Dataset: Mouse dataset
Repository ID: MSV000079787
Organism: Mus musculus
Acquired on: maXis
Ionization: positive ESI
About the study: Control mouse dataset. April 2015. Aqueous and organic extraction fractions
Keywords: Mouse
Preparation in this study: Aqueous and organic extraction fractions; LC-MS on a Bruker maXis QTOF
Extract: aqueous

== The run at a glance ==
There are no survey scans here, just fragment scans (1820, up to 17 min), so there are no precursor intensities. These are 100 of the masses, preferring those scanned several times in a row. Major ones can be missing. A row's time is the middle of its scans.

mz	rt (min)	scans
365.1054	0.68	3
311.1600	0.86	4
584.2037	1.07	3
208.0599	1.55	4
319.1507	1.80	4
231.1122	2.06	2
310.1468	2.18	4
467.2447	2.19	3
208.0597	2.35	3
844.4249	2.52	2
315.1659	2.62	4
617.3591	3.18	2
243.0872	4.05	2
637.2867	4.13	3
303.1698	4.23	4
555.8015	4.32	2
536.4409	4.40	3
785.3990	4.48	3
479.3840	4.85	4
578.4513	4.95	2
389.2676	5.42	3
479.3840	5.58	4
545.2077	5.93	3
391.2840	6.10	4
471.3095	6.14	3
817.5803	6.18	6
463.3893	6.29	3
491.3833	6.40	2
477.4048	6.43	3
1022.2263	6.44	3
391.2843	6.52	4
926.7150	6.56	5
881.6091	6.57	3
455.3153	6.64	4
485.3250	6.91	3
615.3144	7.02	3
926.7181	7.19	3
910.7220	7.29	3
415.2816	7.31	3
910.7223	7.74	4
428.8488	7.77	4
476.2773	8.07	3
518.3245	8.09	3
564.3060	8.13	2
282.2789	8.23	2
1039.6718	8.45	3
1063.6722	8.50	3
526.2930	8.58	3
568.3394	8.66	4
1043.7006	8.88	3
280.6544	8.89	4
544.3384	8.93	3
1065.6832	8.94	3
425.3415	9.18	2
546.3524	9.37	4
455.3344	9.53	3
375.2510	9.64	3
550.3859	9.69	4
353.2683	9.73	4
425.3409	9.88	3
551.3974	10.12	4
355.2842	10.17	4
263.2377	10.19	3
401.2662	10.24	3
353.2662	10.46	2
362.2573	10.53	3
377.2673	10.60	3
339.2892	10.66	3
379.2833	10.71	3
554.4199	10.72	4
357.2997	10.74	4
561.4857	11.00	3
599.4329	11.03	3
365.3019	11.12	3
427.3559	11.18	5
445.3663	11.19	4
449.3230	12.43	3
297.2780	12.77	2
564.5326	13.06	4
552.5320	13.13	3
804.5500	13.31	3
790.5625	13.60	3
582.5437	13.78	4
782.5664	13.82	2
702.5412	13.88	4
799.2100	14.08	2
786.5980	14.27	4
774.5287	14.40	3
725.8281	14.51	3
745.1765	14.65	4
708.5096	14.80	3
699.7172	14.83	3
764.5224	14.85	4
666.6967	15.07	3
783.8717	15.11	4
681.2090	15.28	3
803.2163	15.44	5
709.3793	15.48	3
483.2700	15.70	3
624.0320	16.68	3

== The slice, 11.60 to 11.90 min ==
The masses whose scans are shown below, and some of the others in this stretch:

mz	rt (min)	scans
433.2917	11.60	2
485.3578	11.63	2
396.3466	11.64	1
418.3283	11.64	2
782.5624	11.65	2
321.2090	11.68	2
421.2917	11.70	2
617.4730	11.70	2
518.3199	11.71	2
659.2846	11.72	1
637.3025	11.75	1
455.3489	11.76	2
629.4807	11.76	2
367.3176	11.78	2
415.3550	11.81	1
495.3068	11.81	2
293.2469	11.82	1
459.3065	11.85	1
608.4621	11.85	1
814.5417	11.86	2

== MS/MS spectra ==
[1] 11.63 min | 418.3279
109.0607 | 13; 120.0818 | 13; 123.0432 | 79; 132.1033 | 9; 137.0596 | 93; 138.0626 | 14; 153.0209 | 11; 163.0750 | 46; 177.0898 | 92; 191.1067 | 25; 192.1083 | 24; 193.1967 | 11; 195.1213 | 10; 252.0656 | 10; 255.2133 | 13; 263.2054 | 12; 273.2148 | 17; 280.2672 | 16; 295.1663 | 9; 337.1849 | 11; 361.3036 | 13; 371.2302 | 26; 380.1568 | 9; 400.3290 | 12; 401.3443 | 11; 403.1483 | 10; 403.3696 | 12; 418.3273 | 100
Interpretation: Probably FA 18:1 amide of leucine, C24H45NO3, as [M+Na]+.
Annotated peaks: 418.3273 precursor; 191.1067 C12H15O2+; 177.0898 C11H13O2+; 163.0750 C10H11O2+; 137.0596 C8H9O2+; 123.0432 C7H7O2+

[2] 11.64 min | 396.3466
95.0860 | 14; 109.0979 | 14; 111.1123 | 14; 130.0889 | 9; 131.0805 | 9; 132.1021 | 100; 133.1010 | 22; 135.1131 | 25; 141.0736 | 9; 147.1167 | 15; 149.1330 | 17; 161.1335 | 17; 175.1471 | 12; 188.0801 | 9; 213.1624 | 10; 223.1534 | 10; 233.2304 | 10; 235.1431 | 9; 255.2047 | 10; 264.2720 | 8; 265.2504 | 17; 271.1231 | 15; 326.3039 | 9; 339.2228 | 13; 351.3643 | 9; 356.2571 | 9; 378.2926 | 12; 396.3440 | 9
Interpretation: Elutes with scan 1, and together they fit one molecule, C24H45NO3, as [M+Na]+ there and [M+H]+ here. The ion is then C24H46NO3+.
Annotated peaks: 396.3440 precursor; 326.3039 C20H40NO2+ (loss of C4H6O); 265.2504 C18H33O+; 213.1624 C16H21+; 175.1471 C13H19+; 147.1167 C11H15+; 133.1010 C10H13+; 132.1021 C6H14NO2+; 95.0860 C7H11+

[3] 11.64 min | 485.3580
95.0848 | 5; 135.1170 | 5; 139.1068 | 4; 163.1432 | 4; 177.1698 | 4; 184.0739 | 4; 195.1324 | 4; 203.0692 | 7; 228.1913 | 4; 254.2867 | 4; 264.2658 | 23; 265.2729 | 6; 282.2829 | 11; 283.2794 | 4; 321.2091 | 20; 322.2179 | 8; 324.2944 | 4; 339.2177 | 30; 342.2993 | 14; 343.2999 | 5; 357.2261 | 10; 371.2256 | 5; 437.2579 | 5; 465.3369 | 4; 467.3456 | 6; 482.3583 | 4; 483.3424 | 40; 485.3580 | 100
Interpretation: Ion formula probably C26H49N2O6+.

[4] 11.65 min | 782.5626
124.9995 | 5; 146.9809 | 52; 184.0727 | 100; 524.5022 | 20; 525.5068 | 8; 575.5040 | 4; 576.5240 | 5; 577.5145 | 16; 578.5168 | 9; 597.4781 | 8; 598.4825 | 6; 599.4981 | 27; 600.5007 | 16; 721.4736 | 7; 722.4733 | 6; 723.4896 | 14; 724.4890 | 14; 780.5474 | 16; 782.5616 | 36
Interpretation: Ion formula probably C42H82NNaO8P+. Class: Glycerophospholipids.
Annotated peaks: 782.5616 precursor; 724.4890 C38H72NNaO8P+ (loss of C4H10); 723.4896 C39H73NaO8P+ (loss of C3H9N); 524.5022 C33H66NO3+; 146.9809 C2H5NaO4P+

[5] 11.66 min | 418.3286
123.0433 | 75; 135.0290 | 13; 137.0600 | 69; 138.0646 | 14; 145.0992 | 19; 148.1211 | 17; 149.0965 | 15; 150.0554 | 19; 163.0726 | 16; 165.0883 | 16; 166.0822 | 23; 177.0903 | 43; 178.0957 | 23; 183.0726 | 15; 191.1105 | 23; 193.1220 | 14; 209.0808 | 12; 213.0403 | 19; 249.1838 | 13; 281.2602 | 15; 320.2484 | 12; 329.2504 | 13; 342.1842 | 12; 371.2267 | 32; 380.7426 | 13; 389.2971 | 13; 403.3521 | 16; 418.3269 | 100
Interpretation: Ion formula C24H45NNaO3+; adduct and structure open. Another ion of the same compound would help confirm this.

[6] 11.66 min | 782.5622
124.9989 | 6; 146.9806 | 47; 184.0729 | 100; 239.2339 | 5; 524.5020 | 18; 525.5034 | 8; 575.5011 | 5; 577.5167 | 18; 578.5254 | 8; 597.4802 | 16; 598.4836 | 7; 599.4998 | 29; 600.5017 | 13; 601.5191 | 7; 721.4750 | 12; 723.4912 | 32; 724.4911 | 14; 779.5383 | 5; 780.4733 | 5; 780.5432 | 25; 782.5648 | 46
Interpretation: Ion formula C42H82NNaO8P+; adduct and structure open. Class: Glycerophospholipids.
Annotated peaks: 782.5648 precursor; 723.4912 C39H73NaO8P+ (loss of C3H9N); 601.5191 C39H69O4+; 524.5020 C33H66NO3+; 146.9806 C2H5NaO4P+

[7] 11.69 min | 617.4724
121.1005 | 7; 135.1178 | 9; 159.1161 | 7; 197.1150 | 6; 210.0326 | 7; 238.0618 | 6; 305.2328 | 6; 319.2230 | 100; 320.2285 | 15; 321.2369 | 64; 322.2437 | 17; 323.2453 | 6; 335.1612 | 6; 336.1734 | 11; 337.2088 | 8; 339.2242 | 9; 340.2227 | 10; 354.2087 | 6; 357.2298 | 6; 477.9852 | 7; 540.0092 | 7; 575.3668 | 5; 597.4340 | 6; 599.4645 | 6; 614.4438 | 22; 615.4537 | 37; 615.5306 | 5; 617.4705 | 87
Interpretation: Fragments with one fitting formula: 159.1161 C12H15+, 121.1005 C9H13+. Formula candidates: C33H65N2O8+ 0.31. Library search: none.

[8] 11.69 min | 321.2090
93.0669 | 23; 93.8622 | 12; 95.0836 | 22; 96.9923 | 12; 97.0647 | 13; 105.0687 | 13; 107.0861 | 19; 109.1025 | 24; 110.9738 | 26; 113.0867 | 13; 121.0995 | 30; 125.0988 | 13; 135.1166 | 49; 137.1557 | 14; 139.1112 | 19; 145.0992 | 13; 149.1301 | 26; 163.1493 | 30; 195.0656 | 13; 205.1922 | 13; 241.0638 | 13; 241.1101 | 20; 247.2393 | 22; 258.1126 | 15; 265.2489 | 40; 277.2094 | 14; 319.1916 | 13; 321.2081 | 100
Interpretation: Fragments with one fitting formula: 135.1166 C10H15+, 107.0861 C8H11+, 105.0687 C8H9+, 97.0647 C6H9O+. No formula scored well. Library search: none.

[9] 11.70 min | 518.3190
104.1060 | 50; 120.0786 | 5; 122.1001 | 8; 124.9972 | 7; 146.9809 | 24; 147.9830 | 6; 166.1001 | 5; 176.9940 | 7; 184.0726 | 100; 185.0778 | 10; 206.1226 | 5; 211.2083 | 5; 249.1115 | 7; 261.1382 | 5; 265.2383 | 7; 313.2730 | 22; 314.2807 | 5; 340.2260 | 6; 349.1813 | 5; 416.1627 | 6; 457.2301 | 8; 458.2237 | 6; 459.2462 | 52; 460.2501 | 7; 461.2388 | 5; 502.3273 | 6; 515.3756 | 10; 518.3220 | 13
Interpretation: Ion formula probably C24H50NNaO7P+. Class: Glycerophospholipids.
Annotated peaks: 518.3220 precursor; 459.2462 C21H41NaO7P+ (loss of C3H9N); 313.2730 C19H37O3+; 249.1115 C14H17O4+; 146.9809 C2H5NaO4P+; 120.0786 C6H11NNa+; 104.1060 C5H14NO+

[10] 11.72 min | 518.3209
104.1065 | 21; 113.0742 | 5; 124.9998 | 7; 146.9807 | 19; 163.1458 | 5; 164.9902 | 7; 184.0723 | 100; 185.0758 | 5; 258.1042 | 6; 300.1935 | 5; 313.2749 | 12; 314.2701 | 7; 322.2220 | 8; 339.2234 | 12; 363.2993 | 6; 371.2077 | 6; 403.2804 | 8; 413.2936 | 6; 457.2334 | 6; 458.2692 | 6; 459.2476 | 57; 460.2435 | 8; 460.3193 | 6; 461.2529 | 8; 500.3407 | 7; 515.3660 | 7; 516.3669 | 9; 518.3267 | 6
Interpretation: Ion formula probably C24H50NNaO7P+. Class: Glycerophospholipids.
Annotated peaks: 460.3193 C24H47NO5P+; 460.2435 C20H40NNaO7P+ (loss of C4H10); 459.2476 C21H41NaO7P+ (loss of C3H9N); 363.2993 C20H44O3P+; 313.2749 C22H35N+•; 300.1935 C12H31NO5P+; 146.9807 C2H5NaO4P+; 104.1065 C5H14NO+

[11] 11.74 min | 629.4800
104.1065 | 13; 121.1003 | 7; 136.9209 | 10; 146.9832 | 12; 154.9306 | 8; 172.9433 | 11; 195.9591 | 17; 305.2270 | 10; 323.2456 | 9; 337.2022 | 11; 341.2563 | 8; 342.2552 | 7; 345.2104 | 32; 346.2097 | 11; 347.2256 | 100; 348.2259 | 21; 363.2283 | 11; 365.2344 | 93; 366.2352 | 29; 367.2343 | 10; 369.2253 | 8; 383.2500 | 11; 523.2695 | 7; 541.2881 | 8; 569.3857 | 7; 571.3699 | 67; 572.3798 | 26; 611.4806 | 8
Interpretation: Fragments with one fitting formula: 121.1003 C9H13+, 104.1065 C5H14NO+. No formula scored well. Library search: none.

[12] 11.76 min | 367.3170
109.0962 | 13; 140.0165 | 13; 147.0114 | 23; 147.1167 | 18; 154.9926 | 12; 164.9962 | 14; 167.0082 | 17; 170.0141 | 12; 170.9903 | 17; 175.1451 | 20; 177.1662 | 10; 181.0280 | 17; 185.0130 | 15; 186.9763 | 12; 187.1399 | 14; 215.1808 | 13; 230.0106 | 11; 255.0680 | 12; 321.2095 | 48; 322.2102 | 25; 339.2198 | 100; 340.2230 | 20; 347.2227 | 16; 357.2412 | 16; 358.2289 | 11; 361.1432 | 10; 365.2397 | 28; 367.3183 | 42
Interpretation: Fragments with one fitting formula: 147.1167 C11H15+. No formula scored well. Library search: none.

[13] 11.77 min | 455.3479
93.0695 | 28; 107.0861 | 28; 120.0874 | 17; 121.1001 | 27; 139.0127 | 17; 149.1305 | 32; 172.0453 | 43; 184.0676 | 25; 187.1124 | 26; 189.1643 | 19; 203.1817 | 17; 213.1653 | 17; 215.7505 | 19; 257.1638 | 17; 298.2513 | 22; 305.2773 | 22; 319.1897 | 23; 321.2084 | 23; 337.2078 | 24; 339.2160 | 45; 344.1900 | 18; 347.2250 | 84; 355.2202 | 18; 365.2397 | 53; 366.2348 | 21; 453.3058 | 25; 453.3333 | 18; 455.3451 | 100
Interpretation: Fragments with one fitting formula: 139.0127 C5H3N2O3+, 121.1001 C9H13+, 107.0861 C8H11+, 93.0695 C7H9+. No formula scored well. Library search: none.

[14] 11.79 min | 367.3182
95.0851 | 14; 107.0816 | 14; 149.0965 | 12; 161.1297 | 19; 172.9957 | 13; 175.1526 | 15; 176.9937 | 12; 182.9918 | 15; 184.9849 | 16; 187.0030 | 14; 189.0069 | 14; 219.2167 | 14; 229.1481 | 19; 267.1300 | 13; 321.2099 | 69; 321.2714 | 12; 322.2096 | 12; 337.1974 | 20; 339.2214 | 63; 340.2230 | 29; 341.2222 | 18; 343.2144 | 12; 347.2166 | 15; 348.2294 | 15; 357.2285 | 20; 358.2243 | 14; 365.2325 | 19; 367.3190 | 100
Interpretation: Fragments with one fitting formula: 149.0965 C10H13O+, 95.0851 C7H11+. No formula scored well. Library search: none.

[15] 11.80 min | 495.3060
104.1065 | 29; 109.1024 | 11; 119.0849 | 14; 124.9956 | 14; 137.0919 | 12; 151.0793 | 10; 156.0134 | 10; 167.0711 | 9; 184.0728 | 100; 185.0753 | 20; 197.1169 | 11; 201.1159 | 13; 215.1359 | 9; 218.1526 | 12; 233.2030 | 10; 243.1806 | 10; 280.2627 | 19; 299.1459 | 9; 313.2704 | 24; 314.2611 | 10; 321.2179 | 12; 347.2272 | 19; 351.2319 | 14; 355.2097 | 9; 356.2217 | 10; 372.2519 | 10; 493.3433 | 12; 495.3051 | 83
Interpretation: Fragments with one fitting formula: 119.0849 C9H11+, 104.1065 C5H14NO+. Commonly read as 104.1065 (choline), though other structures fit. No formula scored well. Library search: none.

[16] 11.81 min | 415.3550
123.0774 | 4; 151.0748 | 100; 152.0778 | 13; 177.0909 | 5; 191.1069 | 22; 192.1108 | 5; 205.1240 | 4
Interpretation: Formula candidates: C28H47O2+ 0.46; C23H47N2O4+ 0.08. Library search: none.

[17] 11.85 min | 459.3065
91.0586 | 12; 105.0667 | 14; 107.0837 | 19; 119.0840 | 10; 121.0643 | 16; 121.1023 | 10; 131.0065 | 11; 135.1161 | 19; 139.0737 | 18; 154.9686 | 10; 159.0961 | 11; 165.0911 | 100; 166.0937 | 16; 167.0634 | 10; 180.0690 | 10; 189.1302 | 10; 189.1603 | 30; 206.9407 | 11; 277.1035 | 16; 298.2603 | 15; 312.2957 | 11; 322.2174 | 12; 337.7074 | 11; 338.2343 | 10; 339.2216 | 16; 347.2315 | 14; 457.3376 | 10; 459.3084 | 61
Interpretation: Fragments with one fitting formula: 165.0911 C10H13O2+, 135.1161 C10H15+. No formula scored well. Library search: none.

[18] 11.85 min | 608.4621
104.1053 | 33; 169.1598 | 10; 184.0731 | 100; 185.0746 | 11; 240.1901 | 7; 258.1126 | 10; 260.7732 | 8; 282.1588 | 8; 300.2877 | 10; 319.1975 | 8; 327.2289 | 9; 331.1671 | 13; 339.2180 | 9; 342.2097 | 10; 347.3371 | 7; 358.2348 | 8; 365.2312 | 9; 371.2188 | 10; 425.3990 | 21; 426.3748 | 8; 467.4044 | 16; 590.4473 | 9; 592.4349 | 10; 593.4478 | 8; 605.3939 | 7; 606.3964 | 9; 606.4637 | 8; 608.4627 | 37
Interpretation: LPC 24:0, C32H66NO7P, [M+H]+; lysophosphatidylcholine by its class-specific fragments.
Annotated peaks: 608.4627 precursor; 425.3990 C27H53O3+; 371.2188 C16H36O7P+; 358.2348 C15H37NO6P+; 300.2877 C18H38NO2+; 184.0731 C5H15NO4P+

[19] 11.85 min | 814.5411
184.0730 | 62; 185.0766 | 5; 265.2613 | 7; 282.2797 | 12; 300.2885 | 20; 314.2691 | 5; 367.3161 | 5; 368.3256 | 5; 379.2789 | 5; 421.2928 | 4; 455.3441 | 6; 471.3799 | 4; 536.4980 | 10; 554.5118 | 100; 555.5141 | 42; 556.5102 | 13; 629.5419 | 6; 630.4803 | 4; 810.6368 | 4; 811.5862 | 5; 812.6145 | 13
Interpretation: Ion formula C40H81NO13P+; adduct and structure open. Class: Sphingolipids.
Annotated peaks: 630.4803 C35H69NO6P+; 554.5118 C34H68NO4+; 421.2928 C25H41O5+; 314.2691 C18H36NO3+; 300.2885 C18H38NO2+; 282.2797 C18H36NO+; 184.0730 C5H15NO4P+

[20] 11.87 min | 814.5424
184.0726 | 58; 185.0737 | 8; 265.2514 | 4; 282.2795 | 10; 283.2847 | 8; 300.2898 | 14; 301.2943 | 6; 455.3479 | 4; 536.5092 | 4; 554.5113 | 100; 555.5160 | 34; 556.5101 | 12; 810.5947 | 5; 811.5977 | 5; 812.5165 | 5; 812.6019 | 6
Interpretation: A weak lead: PI-Cer 34:0;O4, C40H80NO13P, [M+H]+.
Annotated peaks: 554.5113 C34H68NO4+; 455.3479 C23H52O6P+; 300.2898 C18H38NO2+; 282.2795 C18H36NO+; 265.2514 C18H33O+; 184.0726 C5H15NO4P+

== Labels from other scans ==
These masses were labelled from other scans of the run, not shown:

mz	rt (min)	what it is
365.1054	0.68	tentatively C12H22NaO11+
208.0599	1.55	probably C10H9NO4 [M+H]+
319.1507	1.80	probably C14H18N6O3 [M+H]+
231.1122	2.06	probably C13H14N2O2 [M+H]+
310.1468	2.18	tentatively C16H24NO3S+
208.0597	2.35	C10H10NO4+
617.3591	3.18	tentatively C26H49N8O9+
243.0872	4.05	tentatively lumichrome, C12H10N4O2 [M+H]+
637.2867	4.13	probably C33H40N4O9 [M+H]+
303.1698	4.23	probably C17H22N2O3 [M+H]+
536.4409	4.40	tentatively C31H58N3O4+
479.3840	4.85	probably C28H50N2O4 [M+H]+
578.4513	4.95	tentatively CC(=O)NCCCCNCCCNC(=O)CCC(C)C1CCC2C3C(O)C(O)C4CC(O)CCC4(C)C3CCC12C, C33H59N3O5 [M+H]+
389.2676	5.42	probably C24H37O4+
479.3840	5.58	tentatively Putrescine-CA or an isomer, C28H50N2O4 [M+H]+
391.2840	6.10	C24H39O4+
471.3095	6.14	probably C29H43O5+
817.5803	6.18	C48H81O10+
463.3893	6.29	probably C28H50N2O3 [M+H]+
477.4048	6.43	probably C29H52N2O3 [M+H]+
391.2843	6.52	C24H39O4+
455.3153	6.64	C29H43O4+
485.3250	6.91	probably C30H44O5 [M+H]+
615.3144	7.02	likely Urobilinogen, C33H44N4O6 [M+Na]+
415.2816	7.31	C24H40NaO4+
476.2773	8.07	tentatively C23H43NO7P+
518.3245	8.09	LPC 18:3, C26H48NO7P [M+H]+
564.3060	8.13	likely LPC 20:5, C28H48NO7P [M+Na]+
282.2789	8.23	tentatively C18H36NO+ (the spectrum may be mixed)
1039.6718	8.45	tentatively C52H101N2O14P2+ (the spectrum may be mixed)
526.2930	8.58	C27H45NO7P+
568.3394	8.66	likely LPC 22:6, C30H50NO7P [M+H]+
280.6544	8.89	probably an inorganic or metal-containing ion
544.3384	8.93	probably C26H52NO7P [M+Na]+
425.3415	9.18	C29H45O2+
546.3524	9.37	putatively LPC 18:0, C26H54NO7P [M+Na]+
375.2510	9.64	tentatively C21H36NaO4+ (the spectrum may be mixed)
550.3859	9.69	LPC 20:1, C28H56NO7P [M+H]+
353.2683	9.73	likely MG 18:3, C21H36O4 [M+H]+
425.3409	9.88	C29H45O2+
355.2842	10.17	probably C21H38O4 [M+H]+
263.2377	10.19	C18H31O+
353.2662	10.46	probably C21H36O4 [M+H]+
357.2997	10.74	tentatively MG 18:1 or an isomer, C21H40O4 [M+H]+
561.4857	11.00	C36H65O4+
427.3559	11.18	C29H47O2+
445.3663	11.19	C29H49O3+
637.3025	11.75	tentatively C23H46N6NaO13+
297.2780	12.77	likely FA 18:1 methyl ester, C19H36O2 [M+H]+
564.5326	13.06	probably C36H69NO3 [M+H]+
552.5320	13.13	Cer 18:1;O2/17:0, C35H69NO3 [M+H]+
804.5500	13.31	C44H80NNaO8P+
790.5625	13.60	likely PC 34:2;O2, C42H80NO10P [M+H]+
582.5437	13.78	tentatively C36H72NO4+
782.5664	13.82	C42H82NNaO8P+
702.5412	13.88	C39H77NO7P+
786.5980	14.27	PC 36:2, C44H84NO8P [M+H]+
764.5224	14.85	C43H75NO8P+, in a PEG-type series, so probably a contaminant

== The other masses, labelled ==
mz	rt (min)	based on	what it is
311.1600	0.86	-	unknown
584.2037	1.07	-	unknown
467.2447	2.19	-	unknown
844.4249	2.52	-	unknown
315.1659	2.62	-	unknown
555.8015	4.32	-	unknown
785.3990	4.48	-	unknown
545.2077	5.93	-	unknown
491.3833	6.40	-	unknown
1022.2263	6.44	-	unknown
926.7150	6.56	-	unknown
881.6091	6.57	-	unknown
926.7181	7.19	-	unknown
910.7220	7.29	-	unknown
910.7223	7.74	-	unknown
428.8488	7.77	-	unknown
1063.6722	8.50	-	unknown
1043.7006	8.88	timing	probably [2M+H]+ of the molecule that gives 544.3384 (C26H52NO7P)
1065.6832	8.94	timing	probably [2M+Na]+ of the molecule that gives 544.3384 (C26H52NO7P)
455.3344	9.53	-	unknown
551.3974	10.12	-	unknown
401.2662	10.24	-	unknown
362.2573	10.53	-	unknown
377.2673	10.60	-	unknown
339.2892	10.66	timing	probably [M+H-H2O]+ of the molecule that gives 357.2997 (tentatively MG 18:1 or an isomer)
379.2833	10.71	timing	probably [M+Na]+ of the molecule that gives 357.2997 (tentatively MG 18:1 or an isomer)
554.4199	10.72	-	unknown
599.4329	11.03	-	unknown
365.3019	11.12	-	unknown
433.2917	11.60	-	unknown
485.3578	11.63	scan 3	tentatively C26H49N2O6+
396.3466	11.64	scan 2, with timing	probably [M+H]+ of the molecule that gives 418.3283 (likely FA 18:1 amide of leucine)
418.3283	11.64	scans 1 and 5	likely FA 18:1 amide of leucine, C24H45NO3 [M+Na]+
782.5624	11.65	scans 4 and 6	tentatively C42H82NNaO8P+
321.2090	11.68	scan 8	unknown
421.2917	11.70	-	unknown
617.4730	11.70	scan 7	unknown
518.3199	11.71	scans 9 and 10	tentatively C24H50NNaO7P+
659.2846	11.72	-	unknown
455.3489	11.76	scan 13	unknown
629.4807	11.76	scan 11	unknown
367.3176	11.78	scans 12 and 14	unknown
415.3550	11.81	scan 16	unknown
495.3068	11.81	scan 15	unknown
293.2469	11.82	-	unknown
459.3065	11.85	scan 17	unknown
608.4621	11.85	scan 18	LPC 24:0, C32H66NO7P [M+H]+
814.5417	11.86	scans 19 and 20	tentatively PI-Cer 34:0;O4, C40H80NO13P [M+H]+
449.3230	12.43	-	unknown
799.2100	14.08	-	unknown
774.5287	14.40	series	likely a PEG-type polymer or detergent, in a series with steps of C2H4O
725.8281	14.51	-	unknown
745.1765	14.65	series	likely a PEG-type polymer or detergent, in a series with steps of C2H4O
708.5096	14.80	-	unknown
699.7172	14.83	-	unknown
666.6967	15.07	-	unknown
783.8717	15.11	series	likely a PEG-type polymer or detergent, in a series with steps of C2H4O
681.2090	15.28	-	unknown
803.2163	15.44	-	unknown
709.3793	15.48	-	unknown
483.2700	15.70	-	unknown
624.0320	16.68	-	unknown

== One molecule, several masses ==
- At 8.93 min, 3 masses probably come from one molecule, C26H52NO7P: 544.3384 [M+Na]+, 1043.7006 [2M+H]+ and 1065.6832 [2M+Na]+.
- At 10.74 min, 3 masses probably come from one molecule, tentatively MG 18:1 or an isomer (C21H40O4): 357.2997 [M+H]+, 379.2833 [M+Na]+ and 339.2892 [M+H-H2O]+.
- At 11.64 min, 2 masses probably come from one molecule, likely FA 18:1 amide of leucine (C24H45NO3): 418.3283 [M+Na]+ and 396.3466 [M+H]+.